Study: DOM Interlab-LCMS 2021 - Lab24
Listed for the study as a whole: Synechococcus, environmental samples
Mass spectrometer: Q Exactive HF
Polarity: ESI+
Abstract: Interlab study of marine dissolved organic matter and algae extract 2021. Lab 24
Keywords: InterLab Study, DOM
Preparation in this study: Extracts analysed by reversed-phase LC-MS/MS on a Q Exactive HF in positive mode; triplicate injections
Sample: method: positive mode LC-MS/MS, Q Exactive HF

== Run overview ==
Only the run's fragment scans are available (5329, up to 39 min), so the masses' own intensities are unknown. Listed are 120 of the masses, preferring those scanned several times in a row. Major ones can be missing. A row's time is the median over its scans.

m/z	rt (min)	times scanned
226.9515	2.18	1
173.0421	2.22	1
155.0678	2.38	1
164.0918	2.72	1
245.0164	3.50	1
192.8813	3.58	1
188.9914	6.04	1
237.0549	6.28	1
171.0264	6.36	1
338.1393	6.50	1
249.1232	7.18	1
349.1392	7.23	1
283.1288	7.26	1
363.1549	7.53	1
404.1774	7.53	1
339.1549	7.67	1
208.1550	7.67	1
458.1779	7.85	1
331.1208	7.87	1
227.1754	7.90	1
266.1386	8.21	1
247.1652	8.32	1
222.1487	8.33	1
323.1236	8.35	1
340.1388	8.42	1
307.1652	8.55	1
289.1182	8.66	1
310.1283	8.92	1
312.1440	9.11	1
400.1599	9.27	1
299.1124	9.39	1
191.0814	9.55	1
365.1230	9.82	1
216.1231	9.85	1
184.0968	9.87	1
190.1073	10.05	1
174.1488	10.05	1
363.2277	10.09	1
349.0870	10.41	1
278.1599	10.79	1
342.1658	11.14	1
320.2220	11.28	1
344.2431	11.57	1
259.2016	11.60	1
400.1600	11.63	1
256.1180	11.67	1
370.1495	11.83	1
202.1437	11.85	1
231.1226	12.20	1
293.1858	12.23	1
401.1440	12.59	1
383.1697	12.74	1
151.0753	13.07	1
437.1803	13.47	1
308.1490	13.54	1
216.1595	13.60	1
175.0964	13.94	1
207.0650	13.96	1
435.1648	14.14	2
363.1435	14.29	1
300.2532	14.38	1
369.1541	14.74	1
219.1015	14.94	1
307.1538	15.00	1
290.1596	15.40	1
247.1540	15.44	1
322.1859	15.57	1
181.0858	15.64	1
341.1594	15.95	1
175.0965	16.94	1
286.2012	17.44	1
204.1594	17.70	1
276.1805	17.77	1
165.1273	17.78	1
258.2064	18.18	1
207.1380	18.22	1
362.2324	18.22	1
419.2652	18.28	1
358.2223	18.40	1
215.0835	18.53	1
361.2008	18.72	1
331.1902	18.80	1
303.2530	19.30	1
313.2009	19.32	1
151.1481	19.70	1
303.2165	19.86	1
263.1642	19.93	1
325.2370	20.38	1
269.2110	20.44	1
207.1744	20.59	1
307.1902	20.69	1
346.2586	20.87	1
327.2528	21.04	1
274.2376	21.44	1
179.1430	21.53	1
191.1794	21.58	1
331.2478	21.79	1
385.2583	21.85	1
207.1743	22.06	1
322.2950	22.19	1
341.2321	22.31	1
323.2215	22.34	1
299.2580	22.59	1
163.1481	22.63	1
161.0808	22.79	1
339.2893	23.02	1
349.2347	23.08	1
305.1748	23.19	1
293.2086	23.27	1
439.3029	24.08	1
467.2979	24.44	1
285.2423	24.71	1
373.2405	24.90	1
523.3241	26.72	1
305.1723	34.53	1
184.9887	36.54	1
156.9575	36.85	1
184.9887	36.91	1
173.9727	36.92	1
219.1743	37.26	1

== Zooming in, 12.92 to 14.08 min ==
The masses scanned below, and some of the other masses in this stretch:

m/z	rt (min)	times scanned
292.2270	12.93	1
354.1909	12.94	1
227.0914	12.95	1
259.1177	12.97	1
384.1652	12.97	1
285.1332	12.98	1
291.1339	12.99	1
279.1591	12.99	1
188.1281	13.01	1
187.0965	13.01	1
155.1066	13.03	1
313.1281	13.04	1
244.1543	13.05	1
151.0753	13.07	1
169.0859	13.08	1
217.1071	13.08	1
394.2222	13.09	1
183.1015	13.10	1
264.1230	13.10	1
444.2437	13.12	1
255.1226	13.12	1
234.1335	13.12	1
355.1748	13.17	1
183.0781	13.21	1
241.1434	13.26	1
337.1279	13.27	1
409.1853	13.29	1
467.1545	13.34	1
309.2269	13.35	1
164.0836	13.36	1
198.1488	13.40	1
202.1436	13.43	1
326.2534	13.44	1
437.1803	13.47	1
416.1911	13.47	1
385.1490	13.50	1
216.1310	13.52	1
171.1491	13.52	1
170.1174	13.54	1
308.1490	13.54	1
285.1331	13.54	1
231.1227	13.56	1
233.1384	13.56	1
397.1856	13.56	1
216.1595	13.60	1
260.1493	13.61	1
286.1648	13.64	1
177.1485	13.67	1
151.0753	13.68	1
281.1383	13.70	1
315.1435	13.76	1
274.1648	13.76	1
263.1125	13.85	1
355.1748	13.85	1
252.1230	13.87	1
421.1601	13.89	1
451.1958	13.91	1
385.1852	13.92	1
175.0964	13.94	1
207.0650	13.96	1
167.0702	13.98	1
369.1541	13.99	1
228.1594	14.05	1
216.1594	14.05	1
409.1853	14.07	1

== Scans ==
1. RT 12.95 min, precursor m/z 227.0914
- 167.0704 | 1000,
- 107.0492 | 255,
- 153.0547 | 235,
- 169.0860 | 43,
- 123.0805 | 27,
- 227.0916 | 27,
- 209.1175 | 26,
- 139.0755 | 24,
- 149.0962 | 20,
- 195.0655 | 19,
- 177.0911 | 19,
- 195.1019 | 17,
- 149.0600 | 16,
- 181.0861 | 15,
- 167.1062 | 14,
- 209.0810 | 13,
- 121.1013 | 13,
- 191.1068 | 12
Ion formula C11H15O5+; adduct and structure open.
Fragment ions: 227.0916: C11H15O5+ precursor; 169.0860: C9H13O3+; 167.0704: C9H11O3+; 153.0547: C8H9O3+; 107.0492: C7H7O+

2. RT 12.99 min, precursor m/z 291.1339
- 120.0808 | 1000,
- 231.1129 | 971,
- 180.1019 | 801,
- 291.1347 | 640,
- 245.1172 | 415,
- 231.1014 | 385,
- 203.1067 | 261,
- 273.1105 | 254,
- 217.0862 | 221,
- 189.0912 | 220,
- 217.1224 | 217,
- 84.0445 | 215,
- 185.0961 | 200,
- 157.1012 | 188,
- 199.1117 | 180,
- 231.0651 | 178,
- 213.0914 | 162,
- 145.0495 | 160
Ion formula C15H19N2O4+; adduct and structure open.
Fragment ions: 291.1347: C15H19N2O4+ precursor; 231.1129: C13H15N2O2+; 231.1014: C14H15O3+; 231.0651: C13H11O4+; 217.1224: C14H17O2+; 217.0862: C13H13O3+; 213.0914: C14H13O2+; 203.1067: C13H15O2+; 199.1117: C14H15O+; 189.0912: C12H13O2+; 185.0961: C13H13O+; 180.1019: C10H14NO2+; 157.1012: C12H13+; 145.0495: C6H9O4+; 120.0808: C8H10N+; 84.0445: C4H6NO+
Candidates for C15H20N2O5 [M+H-H2O]+, with the chance of each: COC(=O)C(Cc1ccccc1)NC(=O)C(N)CCC(=O)O 0.11; something else 0.89

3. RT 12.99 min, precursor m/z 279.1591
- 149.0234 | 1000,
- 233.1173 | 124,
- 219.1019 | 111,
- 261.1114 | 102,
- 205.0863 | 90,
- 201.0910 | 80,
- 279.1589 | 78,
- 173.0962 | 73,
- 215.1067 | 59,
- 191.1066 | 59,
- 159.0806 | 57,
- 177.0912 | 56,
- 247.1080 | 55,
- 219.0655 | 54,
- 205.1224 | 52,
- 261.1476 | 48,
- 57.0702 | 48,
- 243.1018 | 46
C16H23O4+; most likely C16H22O4 as [M+H]+. No structure assigned. Likely class: Benzene and substituted derivatives.
Fragment ions: 279.1589: C16H23O4+ precursor; 233.1173: C14H17O3+; 219.1019: C13H15O3+; 215.1067: C14H15O2+; 205.1224: C13H17O2+; 205.0863: C12H13O3+; 201.0910: C13H13O2+; 191.1066: C12H15O2+; 177.0912: C11H13O2+; 173.0962: C12H13O+; 159.0806: C11H11O+; 149.0234: C8H5O3+; 57.0702: C4H9+

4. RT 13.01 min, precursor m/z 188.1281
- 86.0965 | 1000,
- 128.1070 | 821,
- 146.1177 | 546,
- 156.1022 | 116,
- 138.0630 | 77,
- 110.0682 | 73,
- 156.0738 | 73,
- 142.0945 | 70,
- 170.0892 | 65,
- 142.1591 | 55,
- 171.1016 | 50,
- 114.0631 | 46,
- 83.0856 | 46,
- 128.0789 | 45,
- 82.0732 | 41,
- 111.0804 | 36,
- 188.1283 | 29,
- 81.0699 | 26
C9H18NO3+; most likely C9H17NO3 as [M+H]+. No structure assigned. Likely class: Carboxylic acids and derivatives.
Fragment ions: 188.1283: C9H18NO3+ precursor; 171.1016: C9H15O3+; 156.1022: C8H14NO2+; 146.1177: C7H16NO2+; 128.1070: C7H14NO+; 86.0965: C5H12N+; 83.0856: C6H11+

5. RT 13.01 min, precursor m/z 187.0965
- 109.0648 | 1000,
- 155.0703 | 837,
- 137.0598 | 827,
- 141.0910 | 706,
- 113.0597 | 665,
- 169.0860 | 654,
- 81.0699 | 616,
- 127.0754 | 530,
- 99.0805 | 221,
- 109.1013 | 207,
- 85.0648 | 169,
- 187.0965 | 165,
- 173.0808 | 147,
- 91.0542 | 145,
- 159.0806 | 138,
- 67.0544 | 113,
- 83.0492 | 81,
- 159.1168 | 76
C9H15O4+; most likely C9H14O4 as [M+H]+. No structure assigned.
Fragment ions: 187.0965: C9H15O4+ precursor; 173.0808: C8H13O4+; 169.0860: C9H13O3+; 155.0703: C8H11O3+; 141.0910: C8H13O2+; 137.0598: C8H9O2+; 127.0754: C7H11O2+; 113.0597: C6H9O2+; 109.1013: C8H13+; 109.0648: C7H9O+; 99.0805: C6H11O+; 91.0542: C7H7+; 85.0648: C5H9O+; 83.0492: C5H7O+; 81.0699: C6H9+; 67.0544: C5H7+

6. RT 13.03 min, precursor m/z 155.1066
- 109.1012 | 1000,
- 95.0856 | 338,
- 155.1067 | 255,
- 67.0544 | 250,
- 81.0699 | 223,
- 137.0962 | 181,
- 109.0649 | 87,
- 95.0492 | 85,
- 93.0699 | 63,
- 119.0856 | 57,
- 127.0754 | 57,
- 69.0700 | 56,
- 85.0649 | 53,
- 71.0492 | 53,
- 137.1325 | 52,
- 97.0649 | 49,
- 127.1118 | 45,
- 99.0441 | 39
C9H15O2+; most likely C9H14O2 as [M+H]+. No structure assigned.
Fragment ions: 155.1067: C9H15O2+ precursor; 137.0962: C9H13O+; 127.1118: C8H15O+; 127.0754: C7H11O2+; 119.0856: C9H11+; 109.1012: C8H13+; 109.0649: C7H9O+; 97.0649: C6H9O+; 95.0856: C7H11+; 95.0492: C6H7O+; 93.0699: C7H9+; 85.0649: C5H9O+; 81.0699: C6H9+; 71.0492: C4H7O+; 69.0700: C5H9+; 67.0544: C5H7+
Candidates for C9H14O2 [M+H]+, with the chance of each: 5-pent-1-enyloxolan-2-one, CCCC=CC1CCC(=O)O1 0.18; something else 0.82

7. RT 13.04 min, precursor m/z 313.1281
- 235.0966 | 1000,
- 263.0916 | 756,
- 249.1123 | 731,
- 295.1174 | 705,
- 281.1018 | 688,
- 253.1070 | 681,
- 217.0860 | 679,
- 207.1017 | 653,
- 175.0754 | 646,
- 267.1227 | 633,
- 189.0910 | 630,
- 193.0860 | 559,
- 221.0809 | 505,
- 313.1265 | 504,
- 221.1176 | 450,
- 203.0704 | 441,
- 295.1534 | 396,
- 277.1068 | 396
C15H21O7+; most likely C15H20O7 as [M+H]+. No structure assigned.
Fragment ions: 313.1265: C15H21O7+ precursor; 295.1174: C15H19O6+; 281.1018: C14H17O6+; 277.1068: C15H17O5+; 267.1227: C14H19O5+; 263.0916: C14H15O5+; 253.1070: C13H17O5+; 249.1123: C14H17O4+; 235.0966: C13H15O4+; 221.1176: C13H17O3+; 221.0809: C12H13O4+; 217.0860: C13H13O3+; 207.1017: C12H15O3+; 203.0704: C12H11O3+; 193.0860: C11H13O3+; 189.0910: C12H13O2+; 175.0754: C11H11O2+

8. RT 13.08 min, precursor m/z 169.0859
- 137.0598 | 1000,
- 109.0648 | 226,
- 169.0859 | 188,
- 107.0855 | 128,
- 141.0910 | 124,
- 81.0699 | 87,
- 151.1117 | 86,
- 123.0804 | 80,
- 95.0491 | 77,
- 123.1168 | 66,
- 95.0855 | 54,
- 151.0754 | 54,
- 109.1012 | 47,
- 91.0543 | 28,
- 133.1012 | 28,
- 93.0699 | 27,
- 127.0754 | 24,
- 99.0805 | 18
Ion formula C9H13O3+; adduct and structure open.
Fragment ions: 169.0859: C9H13O3+ precursor; 151.0754: C9H11O2+; 141.0910: C8H13O2+; 137.0598: C8H9O2+; 123.0804: C8H11O+; 109.0648: C7H9O+; 107.0855: C8H11+; 95.0855: C7H11+; 95.0491: C6H7O+; 81.0699: C6H9+

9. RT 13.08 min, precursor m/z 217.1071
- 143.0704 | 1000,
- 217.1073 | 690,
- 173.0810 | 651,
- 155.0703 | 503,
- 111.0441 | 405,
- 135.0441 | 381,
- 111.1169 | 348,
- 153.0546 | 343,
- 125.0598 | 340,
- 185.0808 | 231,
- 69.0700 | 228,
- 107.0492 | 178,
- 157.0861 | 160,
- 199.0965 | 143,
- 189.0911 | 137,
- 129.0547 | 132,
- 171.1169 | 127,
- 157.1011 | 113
Best ion formula, uncertain: C10H17O5+.
Fragment ions: 217.1073: C10H17O5+ precursor; 199.0965: C10H15O4+; 185.0808: C9H13O4+; 173.0810: C8H13O4+; 157.0861: C8H13O3+; 155.0703: C8H11O3+; 153.0546: C8H9O3+; 143.0704: C7H11O3+; 135.0441: C8H7O2+; 129.0547: C6H9O3+; 125.0598: C7H9O2+; 111.1169: C8H15+; 111.0441: C6H7O2+; 107.0492: C7H7O+; 69.0700: C5H9+

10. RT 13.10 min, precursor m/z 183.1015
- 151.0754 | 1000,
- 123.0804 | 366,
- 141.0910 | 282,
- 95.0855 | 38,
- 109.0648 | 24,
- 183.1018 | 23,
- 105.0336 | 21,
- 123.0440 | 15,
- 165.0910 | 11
Ion formula C10H15O3+; adduct and structure open.
Fragment ions: 183.1018: C10H15O3+ precursor; 151.0754: C9H11O2+; 141.0910: C8H13O2+; 123.0804: C8H11O+

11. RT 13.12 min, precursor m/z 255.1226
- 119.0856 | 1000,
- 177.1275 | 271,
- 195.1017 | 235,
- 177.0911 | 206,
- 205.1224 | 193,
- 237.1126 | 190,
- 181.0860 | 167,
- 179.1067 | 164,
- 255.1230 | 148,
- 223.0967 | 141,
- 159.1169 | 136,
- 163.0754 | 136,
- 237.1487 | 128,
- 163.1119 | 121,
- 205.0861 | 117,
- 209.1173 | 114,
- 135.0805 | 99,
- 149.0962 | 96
Ion formula C13H19O5+; adduct and structure open.
Fragment ions: 255.1230: C13H19O5+ precursor; 237.1126: C13H17O4+; 223.0967: C12H15O4+; 209.1173: C12H17O3+; 205.0861: C12H13O3+; 195.1017: C11H15O3+; 181.0860: C10H13O3+; 179.1067: C11H15O2+; 177.1275: C12H17O+; 177.0911: C11H13O2+; 163.1119: C11H15O+; 163.0754: C10H11O2+; 159.1169: C12H15+; 149.0962: C10H13O+; 135.0805: C9H11O+; 119.0856: C9H11+

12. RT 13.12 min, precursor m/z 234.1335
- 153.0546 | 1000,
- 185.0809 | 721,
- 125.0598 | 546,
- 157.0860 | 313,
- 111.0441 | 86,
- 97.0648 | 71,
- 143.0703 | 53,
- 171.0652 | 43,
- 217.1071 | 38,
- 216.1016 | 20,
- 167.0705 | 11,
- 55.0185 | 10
C10H20NO5+; most likely C10H16O5 as [M+NH4]+. No structure assigned.
Fragment ions: 185.0809: C9H13O4+; 171.0652: C8H11O4+; 157.0860: C8H13O3+; 153.0546: C8H9O3+; 143.0703: C7H11O3+; 125.0598: C7H9O2+; 111.0441: C6H7O2+; 97.0648: C6H9O+
Candidates for C10H16O5 [M+NH4]+, with the chance of each: dimethyl 3-acetylhexanedioate, COC(=O)CCC(CC(=O)OC)C(C)=O 0.07; dimethyl 4-oxooctanedioate, COC(=O)CCCC(=O)CCC(=O)OC 0.04; something else 0.89

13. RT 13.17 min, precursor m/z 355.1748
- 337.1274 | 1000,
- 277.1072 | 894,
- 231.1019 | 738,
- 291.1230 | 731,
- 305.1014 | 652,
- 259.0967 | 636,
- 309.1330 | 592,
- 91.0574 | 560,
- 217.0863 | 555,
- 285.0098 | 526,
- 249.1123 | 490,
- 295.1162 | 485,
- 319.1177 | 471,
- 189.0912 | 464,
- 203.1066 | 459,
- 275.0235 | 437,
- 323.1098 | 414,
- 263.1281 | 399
C18H27O7+; most likely C18H26O7 as [M+H]+. No structure assigned.
Fragment ions: 309.1330: C16H21O6+; 291.1230: C16H19O5+; 277.1072: C15H17O5+; 263.1281: C15H19O4+; 259.0967: C15H15O4+; 249.1123: C14H17O4+; 203.1066: C13H15O2+; 189.0912: C12H13O2+

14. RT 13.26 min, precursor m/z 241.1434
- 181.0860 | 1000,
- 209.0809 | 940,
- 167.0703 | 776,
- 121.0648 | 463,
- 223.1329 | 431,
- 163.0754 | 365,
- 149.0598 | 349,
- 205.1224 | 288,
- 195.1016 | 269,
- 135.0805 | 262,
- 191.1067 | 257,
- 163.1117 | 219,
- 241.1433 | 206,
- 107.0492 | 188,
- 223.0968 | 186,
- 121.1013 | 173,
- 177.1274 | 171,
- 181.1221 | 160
C13H21O4+; most likely C13H20O4 as [M+H]+. No structure assigned.
Fragment ions: 241.1433: C13H21O4+ precursor; 223.1329: C13H19O3+; 205.1224: C13H17O2+; 195.1016: C11H15O3+; 191.1067: C12H15O2+; 181.1221: C11H17O2+; 181.0860: C10H13O3+; 177.1274: C12H17O+; 167.0703: C9H11O3+; 163.1117: C11H15O+; 163.0754: C10H11O2+; 135.0805: C9H11O+; 121.1013: C9H13+; 121.0648: C8H9O+; 107.0492: C7H7O+

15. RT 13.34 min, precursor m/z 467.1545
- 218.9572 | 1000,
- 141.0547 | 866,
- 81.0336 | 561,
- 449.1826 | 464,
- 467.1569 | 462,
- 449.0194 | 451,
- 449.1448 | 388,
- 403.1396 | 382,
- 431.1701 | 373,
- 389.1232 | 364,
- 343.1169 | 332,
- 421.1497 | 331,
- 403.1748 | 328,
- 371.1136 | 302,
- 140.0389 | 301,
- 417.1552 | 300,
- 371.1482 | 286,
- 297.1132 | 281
C22H27O11+; most likely C22H26O11 as [M+H]+. No structure assigned.
Fragment ions: 467.1569: C22H27O11+ precursor; 449.1448: C22H25O10+; 421.1497: C21H25O9+; 403.1396: C21H23O8+; 389.1232: C20H21O8+; 371.1482: C21H23O6+; 371.1136: C20H19O7+; 343.1169: C19H19O6+; 297.1132: C18H17O4+; 141.0547: C7H9O3+; 81.0336: C5H5O+

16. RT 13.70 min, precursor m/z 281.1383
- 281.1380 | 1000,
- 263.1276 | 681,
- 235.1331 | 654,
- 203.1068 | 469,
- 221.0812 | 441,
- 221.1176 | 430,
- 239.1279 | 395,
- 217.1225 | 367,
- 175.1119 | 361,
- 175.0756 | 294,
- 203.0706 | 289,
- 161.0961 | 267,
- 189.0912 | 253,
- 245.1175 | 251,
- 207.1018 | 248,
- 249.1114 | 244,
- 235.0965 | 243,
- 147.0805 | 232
Ion formula C15H21O5+; adduct and structure open.
Fragment ions: 281.1380: C15H21O5+ precursor; 263.1276: C15H19O4+; 249.1114: C14H17O4+; 245.1175: C15H17O3+; 239.1279: C13H19O4+; 235.1331: C14H19O3+; 235.0965: C13H15O4+; 221.1176: C13H17O3+; 221.0812: C12H13O4+; 217.1225: C14H17O2+; 207.1018: C12H15O3+; 203.1068: C13H15O2+; 203.0706: C12H11O3+; 189.0912: C12H13O2+; 175.1119: C12H15O+; 175.0756: C11H11O2+; 161.0961: C11H13O+; 147.0805: C10H11O+

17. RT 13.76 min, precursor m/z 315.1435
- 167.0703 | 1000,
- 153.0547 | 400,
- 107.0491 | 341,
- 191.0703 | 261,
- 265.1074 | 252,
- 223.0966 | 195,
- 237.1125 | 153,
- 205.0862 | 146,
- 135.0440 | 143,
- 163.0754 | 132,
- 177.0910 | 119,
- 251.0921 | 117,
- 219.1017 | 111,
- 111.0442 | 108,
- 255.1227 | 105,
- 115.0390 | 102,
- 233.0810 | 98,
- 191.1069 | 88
Ion formula C15H23O7+; adduct and structure open.
Fragment ions: 265.1074: C14H17O5+; 255.1227: C13H19O5+; 251.0921: C13H15O5+; 237.1125: C13H17O4+; 233.0810: C13H13O4+; 223.0966: C12H15O4+; 219.1017: C13H15O3+; 205.0862: C12H13O3+; 191.1069: C12H15O2+; 177.0910: C11H13O2+; 167.0703: C9H11O3+; 163.0754: C10H11O2+; 153.0547: C8H9O3+; 135.0440: C8H7O2+; 115.0390: C5H7O3+; 111.0442: C6H7O2+; 107.0491: C7H7O+

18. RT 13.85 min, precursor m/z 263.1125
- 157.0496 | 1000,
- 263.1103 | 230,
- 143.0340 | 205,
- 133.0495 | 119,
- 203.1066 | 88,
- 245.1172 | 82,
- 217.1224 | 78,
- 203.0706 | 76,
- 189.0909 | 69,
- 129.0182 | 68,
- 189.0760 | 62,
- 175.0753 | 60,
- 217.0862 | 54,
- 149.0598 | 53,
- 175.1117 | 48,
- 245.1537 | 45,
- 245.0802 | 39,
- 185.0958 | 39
C11H19O7+; most likely C11H18O7 as [M+H]+. No structure assigned. Likely class: Carboxylic acids and derivatives.
Fragment ions: 263.1103: C11H19O7+ precursor; 189.0760: C8H13O5+; 157.0496: C7H9O4+; 149.0598: C9H9O2+; 143.0340: C6H7O4+; 133.0495: C5H9O4+; 129.0182: C5H5O4+

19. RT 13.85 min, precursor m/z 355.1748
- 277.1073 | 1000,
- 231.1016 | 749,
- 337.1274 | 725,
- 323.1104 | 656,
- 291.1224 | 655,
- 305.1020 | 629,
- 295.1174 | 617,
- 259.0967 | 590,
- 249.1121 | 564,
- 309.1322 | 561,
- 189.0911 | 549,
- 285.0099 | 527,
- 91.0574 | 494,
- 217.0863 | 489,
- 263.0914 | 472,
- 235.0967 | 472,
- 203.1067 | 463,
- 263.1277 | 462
C18H27O7+; most likely C18H26O7 as [M+H]+. No structure assigned.
Fragment ions: 295.1174: C15H19O6+; 291.1224: C16H19O5+; 277.1073: C15H17O5+; 263.1277: C15H19O4+; 259.0967: C15H15O4+; 249.1121: C14H17O4+; 235.0967: C13H15O4+; 203.1067: C13H15O2+; 189.0911: C12H13O2+

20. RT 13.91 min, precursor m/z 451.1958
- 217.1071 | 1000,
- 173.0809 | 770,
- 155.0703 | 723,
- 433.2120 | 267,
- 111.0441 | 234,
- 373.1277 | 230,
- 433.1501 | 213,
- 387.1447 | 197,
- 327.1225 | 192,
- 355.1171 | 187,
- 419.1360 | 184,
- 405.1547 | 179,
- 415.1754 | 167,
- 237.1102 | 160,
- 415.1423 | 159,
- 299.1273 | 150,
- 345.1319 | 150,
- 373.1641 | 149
Best ion formula, uncertain: C23H31O9+.
Fragment ions: 415.1754: C23H27O7+; 405.1547: C21H25O8+; 387.1447: C21H23O7+; 373.1641: C21H25O6+; 373.1277: C20H21O7+; 355.1171: C20H19O6+; 299.1273: C18H19O4+; 217.1071: C10H17O5+; 173.0809: C8H13O4+; 155.0703: C8H11O3+; 111.0441: C6H7O2+

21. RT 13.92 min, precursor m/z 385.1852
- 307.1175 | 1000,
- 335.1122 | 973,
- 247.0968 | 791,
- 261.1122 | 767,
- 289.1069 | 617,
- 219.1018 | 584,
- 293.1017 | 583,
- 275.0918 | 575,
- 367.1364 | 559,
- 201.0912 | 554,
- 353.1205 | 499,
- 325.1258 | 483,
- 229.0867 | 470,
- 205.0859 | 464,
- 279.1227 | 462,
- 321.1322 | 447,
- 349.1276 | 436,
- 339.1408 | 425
C19H29O8+; most likely C19H28O8 as [M+H]+. No structure assigned.

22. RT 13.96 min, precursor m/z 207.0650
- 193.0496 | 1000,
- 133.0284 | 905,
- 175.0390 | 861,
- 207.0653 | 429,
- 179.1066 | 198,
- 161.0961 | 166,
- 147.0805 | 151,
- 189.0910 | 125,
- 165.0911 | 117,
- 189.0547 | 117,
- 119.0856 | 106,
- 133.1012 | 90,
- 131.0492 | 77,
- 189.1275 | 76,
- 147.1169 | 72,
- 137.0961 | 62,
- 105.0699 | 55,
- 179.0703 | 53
C11H11O4+; most likely C11H10O4 as [M+H]+. No structure assigned.
Fragment ions: 207.0653: C11H11O4+ precursor; 193.0496: C10H9O4+; 189.0547: C11H9O3+; 179.0703: C10H11O3+; 175.0390: C10H7O3+; 133.0284: C8H5O2+; 131.0492: C9H7O+; 119.0856: C9H11+; 105.0699: C8H9+
Candidates for C11H10O4 [M+H]+, with the chance of each: methyl 2-(3-oxo-1H-2-benzofuran-1-yl)acetate, COC(=O)CC1OC(=O)c2ccccc21 0.12; something else 0.88

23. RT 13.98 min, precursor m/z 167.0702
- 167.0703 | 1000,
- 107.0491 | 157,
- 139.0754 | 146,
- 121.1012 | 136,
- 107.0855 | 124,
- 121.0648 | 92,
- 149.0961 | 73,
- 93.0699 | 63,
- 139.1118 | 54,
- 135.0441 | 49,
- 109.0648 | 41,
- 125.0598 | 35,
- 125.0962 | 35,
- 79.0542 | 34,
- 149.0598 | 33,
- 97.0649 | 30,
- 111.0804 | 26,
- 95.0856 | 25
Ion formula C9H11O3+; adduct and structure open.
Fragment ions: 167.0703: C9H11O3+ precursor; 149.0598: C9H9O2+; 139.0754: C8H11O2+; 135.0441: C8H7O2+; 125.0598: C7H9O2+; 121.0648: C8H9O+; 111.0804: C7H11O+; 109.0648: C7H9O+; 107.0491: C7H7O+; 97.0649: C6H9O+; 95.0856: C7H11+; 93.0699: C7H9+; 79.0542: C6H7+

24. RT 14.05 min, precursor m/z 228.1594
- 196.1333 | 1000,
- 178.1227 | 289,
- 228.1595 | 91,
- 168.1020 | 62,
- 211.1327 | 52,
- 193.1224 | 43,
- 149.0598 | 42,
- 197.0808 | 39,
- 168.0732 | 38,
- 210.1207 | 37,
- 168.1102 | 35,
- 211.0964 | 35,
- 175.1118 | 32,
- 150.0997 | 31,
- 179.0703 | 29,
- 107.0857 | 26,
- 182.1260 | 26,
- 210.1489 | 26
Ion formula C12H22NO3+; adduct and structure open.
Fragment ions: 228.1595: C12H22NO3+ precursor; 211.1327: C12H19O3+; 196.1333: C11H18NO2+; 193.1224: C12H17O2+; 178.1227: C11H16NO+; 168.1020: C9H14NO2+

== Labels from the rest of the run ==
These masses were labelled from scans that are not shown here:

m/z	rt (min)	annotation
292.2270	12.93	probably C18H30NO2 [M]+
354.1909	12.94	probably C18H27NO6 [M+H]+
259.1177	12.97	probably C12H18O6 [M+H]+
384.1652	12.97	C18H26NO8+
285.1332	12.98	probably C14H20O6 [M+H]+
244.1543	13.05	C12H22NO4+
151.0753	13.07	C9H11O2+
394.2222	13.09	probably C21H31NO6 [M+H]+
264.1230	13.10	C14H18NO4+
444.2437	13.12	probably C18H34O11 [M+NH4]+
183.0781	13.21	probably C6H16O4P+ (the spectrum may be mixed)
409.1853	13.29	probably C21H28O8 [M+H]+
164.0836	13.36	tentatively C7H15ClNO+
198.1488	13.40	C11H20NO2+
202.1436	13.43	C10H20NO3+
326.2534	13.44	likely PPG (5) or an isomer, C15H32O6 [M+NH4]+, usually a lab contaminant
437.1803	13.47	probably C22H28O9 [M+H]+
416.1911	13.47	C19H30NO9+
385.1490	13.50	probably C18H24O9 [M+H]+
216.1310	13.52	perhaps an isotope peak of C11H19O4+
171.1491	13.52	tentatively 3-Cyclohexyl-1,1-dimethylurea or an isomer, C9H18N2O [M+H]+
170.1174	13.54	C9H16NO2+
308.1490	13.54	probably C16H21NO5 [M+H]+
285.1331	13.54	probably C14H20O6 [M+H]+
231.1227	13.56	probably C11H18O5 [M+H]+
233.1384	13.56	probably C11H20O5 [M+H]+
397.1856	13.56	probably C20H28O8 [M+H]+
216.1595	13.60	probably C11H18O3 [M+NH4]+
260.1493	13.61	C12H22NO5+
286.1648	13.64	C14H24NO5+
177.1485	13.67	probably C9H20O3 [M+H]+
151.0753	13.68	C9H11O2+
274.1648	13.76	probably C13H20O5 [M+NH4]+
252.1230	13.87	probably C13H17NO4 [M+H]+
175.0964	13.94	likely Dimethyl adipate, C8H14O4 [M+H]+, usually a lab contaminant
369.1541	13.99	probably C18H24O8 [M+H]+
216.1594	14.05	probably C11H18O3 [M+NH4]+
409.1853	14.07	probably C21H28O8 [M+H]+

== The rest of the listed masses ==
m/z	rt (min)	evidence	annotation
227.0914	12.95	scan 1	C11H15O5+
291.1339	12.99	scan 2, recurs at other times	C15H19N2O4+ (perhaps background, or a peak's tail)
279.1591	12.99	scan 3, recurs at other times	probably C16H22O4 [M+H]+ (perhaps background, or a peak's tail)
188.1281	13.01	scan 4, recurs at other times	probably C9H17NO3 [M+H]+ (perhaps background, or a peak's tail)
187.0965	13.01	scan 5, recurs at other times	probably C9H14O4 [M+H]+ (perhaps background, or a peak's tail)
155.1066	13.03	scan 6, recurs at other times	probably C9H14O2 [M+H]+ (perhaps background, or a peak's tail)
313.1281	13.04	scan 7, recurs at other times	probably C15H20O7 [M+H]+ (perhaps background, or a peak's tail)
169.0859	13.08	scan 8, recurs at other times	C9H13O3+ (perhaps background, or a peak's tail)
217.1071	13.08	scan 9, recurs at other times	tentatively C10H17O5+ (perhaps background, or a peak's tail)
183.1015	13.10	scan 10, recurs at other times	C10H15O3+ (perhaps background, or a peak's tail)
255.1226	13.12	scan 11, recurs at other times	C13H19O5+ (perhaps background, or a peak's tail)
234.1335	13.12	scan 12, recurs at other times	probably C10H16O5 [M+NH4]+ (perhaps background, or a peak's tail)
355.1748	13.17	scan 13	probably C18H26O7 [M+H]+
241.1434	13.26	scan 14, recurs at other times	probably C13H20O4 [M+H]+ (perhaps background, or a peak's tail)
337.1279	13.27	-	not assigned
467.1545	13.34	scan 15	probably C22H26O11 [M+H]+
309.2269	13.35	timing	probably [M+H]+ of the molecule that gives 326.2534 (likely PPG (5) or an isomer), usually a lab contaminant
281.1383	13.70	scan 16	C15H21O5+
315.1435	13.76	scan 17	C15H23O7+
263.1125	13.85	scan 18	probably C11H18O7 [M+H]+
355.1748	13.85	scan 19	probably C18H26O7 [M+H]+
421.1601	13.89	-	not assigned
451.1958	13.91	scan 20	tentatively C23H31O9+
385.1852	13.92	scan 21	probably C19H28O8 [M+H]+
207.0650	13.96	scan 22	probably C11H10O4 [M+H]+
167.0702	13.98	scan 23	C9H11O3+
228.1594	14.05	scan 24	C12H22NO3+

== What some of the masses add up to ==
- At 13.44 min, 2 masses probably come from one molecule, likely PPG (5) or an isomer (C15H32O6), usually a lab contaminant: 326.2534 [M+NH4]+ and 309.2269 [M+H]+.